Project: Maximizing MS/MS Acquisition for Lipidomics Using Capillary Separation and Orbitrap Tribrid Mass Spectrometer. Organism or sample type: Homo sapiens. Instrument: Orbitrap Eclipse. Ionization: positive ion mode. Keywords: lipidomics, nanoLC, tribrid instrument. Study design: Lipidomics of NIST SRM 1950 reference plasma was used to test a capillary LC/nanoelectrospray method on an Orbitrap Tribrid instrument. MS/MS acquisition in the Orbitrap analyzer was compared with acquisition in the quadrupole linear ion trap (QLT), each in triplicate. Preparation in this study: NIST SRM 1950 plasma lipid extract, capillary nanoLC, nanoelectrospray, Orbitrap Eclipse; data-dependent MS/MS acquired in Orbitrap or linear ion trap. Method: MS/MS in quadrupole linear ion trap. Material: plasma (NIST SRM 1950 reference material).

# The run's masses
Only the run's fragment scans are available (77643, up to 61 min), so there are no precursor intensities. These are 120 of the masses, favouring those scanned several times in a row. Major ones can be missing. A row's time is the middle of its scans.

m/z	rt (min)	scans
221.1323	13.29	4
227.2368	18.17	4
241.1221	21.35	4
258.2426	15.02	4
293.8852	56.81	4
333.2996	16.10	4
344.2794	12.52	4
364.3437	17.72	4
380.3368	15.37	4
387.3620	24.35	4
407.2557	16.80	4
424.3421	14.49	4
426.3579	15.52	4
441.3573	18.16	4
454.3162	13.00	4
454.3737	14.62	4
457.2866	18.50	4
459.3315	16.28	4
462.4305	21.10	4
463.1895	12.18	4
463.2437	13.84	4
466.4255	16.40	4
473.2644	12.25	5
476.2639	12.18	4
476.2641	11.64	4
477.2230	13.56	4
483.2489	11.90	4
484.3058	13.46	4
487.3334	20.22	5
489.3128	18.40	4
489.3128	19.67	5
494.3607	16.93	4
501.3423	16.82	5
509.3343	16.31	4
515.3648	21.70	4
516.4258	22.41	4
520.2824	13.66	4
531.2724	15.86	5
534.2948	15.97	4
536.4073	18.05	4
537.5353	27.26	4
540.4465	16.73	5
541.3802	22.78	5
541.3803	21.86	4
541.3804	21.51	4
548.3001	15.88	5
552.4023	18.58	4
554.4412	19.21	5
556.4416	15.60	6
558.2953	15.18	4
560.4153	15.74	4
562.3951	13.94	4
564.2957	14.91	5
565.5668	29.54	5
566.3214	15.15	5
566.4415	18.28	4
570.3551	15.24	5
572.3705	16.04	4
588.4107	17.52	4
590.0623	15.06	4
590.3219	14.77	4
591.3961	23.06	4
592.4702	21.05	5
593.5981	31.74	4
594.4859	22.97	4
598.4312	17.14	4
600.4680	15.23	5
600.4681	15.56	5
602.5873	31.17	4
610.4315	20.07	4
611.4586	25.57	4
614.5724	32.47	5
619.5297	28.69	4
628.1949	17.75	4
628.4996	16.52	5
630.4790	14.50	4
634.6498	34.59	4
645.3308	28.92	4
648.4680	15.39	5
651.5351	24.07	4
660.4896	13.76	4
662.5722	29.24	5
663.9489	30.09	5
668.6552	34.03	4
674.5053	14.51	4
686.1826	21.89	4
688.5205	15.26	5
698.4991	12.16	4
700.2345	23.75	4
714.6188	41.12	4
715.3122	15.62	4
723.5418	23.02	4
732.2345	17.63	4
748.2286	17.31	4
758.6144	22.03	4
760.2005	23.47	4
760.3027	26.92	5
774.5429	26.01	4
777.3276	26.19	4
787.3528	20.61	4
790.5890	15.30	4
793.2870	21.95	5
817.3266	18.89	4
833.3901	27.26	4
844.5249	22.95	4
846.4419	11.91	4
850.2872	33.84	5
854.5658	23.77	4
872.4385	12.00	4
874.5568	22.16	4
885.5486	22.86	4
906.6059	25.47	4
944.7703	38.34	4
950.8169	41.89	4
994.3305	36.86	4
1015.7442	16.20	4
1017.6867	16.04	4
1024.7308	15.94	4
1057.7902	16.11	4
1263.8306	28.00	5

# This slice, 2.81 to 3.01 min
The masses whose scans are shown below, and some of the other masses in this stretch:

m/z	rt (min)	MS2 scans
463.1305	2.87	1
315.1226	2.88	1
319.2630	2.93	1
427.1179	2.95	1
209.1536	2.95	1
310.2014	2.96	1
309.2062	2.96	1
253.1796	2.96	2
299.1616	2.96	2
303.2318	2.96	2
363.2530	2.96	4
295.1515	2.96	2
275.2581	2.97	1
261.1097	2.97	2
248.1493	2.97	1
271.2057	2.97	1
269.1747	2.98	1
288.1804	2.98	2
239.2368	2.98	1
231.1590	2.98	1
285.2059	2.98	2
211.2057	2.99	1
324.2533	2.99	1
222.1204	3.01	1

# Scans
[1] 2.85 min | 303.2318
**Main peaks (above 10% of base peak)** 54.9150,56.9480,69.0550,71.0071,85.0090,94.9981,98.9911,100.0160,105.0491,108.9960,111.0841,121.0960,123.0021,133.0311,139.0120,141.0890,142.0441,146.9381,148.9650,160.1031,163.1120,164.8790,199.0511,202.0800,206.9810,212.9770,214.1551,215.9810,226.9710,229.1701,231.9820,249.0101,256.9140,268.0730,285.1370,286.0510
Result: Tentative composition C20H31O2+. Some main peaks are unassigned, so the spectrum may be mixed.

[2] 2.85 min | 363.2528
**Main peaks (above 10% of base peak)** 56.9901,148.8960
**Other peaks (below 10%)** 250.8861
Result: Tentative composition C22H35O4+. Some main peaks are unassigned, so the spectrum may be mixed.

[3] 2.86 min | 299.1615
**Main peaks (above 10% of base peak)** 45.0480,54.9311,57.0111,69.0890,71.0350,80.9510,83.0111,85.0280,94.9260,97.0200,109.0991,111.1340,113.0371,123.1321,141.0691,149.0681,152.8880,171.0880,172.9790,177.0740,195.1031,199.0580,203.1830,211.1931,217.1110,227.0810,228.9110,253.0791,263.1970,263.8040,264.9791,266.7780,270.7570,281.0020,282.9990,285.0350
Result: Unassigned.

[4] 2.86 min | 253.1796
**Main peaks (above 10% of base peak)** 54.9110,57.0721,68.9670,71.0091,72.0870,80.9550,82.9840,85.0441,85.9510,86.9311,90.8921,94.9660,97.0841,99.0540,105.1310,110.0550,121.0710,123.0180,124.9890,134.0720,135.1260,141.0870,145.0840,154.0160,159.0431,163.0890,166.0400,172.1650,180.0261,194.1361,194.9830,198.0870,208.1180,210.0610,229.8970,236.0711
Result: Tentative composition C15H25O3+. This scan alone may not settle the call. Some main peaks are unassigned, so the spectrum may be mixed.

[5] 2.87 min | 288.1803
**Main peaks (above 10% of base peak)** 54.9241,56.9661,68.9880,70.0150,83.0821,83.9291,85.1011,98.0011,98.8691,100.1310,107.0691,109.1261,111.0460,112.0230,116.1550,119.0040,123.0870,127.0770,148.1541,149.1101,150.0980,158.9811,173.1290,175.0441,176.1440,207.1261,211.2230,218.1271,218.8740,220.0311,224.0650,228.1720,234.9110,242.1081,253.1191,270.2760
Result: Losses from the precursor: C8H13NO5 to 85.1011.

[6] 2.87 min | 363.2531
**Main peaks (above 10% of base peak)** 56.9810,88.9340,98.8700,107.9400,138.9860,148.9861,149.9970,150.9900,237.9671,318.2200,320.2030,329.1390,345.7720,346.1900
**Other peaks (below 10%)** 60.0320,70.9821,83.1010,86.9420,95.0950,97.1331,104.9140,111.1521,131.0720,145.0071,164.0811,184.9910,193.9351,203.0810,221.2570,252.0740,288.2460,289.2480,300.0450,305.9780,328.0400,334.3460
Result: Tentative composition C22H35O4+. This scan alone may not settle the call. Some main peaks are unassigned, so the spectrum may be mixed.

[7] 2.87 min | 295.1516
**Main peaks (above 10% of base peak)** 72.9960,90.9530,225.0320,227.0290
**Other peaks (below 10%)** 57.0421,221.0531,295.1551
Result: Tentative composition C14H24NaO5+. This ion alone may not settle the call. Some main peaks are unassigned, so the spectrum may be mixed.

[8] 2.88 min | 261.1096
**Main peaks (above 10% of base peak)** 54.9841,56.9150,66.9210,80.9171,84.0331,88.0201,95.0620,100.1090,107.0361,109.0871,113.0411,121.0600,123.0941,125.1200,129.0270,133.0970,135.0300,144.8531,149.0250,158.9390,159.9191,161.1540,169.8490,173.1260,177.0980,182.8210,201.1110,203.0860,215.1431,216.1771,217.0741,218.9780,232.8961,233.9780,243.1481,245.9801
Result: Tentative composition C13H18NaO4+. Some main peaks are unassigned, so the spectrum may be mixed.

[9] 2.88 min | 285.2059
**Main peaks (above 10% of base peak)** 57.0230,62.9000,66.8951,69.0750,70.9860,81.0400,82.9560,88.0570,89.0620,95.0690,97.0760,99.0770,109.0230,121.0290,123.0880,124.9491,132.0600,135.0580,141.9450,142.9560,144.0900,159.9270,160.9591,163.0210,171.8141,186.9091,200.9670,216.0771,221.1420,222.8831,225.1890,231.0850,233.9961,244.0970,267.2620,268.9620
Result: No confident match or formula.

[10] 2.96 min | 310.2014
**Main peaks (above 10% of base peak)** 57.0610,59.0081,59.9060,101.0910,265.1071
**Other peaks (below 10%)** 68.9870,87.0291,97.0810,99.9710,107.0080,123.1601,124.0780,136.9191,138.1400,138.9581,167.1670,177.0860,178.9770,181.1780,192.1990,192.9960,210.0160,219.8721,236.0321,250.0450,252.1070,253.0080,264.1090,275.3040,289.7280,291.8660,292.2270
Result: Tentative composition C17H28NO4+. Some main peaks are unassigned, so the spectrum may be mixed.

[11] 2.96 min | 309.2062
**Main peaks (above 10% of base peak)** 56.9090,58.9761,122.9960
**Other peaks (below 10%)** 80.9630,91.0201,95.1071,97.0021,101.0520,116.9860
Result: Tentative composition C18H29O4+. This ion alone may not settle the call. Some main peaks are unassigned, so the spectrum may be mixed.

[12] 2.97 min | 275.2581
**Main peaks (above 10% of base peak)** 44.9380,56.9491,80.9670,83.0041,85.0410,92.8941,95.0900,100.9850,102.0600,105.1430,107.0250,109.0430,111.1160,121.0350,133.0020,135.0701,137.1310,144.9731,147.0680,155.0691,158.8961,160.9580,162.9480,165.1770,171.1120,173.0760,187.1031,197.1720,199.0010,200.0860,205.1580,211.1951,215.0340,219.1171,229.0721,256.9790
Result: Unknown.

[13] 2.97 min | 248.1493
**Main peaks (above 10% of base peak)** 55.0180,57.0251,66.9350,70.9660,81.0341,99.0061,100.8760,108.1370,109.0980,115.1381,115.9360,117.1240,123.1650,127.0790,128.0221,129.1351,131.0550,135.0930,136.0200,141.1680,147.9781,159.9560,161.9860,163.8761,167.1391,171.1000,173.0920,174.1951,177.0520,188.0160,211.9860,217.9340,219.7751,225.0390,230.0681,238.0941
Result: No annotation.

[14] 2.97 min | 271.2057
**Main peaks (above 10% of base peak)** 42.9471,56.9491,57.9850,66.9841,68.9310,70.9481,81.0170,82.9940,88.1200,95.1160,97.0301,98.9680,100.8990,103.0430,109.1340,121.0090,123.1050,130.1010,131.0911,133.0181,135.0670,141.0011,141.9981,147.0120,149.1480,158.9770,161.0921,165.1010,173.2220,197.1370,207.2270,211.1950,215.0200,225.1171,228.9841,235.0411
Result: Tentative composition C19H27O+. This ion alone may not settle the call. Some main peaks are unassigned, so the spectrum may be mixed.

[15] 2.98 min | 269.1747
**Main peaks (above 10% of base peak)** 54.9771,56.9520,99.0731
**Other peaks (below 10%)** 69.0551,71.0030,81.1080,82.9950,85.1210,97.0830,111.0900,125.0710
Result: Ion formula C15H25O4+; adduct and structure open. This scan alone may not settle the call. Some main peaks are unassigned, so the spectrum may be mixed.

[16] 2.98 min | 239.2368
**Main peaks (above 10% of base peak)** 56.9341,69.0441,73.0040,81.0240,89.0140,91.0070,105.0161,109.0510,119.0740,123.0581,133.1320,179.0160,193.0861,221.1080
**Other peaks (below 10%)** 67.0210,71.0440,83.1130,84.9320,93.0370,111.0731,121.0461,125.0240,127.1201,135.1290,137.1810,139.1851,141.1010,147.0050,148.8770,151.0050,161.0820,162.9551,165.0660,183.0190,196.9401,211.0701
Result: No annotation.

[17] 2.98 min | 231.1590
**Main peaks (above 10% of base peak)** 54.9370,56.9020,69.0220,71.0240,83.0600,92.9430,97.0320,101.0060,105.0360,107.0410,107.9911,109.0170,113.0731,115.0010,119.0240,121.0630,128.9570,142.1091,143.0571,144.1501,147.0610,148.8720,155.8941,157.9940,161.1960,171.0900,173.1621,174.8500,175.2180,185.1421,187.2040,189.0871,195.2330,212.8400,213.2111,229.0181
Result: Unknown.

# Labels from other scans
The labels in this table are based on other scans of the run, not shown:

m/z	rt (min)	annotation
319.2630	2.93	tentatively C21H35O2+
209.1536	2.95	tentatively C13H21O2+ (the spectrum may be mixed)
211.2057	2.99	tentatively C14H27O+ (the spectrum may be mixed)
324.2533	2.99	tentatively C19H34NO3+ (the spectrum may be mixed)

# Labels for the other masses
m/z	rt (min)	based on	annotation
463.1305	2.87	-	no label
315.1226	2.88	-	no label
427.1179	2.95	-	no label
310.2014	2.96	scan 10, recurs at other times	tentatively C17H28NO4+ (the spectrum may be mixed) (perhaps background, or a peak's tail)
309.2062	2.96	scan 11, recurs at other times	tentatively C18H29O4+ (the spectrum may be mixed) (perhaps background, or a peak's tail)
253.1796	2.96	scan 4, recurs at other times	tentatively C15H25O3+ (the spectrum may be mixed) (perhaps background, or a peak's tail)
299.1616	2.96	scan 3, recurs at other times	no label (perhaps background, or a peak's tail)
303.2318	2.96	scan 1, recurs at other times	tentatively C20H31O2+ (the spectrum may be mixed) (perhaps background, or a peak's tail)
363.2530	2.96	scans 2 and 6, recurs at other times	tentatively C22H35O4+ (the spectrum may be mixed) (perhaps background, or a peak's tail)
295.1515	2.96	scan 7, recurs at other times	tentatively C14H24NaO5+ (the spectrum may be mixed) (perhaps background, or a peak's tail)
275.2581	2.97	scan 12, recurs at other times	no label (perhaps background, or a peak's tail)
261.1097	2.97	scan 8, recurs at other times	tentatively C13H18NaO4+ (the spectrum may be mixed) (perhaps background, or a peak's tail)
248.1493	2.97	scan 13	no label
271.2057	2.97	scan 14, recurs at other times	tentatively C19H27O+ (the spectrum may be mixed) (perhaps background, or a peak's tail)
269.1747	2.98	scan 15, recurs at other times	probably C15H25O4+ (the spectrum may be mixed) (perhaps background, or a peak's tail)
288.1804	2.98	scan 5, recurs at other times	no label (perhaps background, or a peak's tail)
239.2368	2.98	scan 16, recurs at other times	no label (perhaps background, or a peak's tail)
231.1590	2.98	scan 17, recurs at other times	no label (perhaps background, or a peak's tail)
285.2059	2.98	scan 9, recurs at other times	no label (perhaps background, or a peak's tail)
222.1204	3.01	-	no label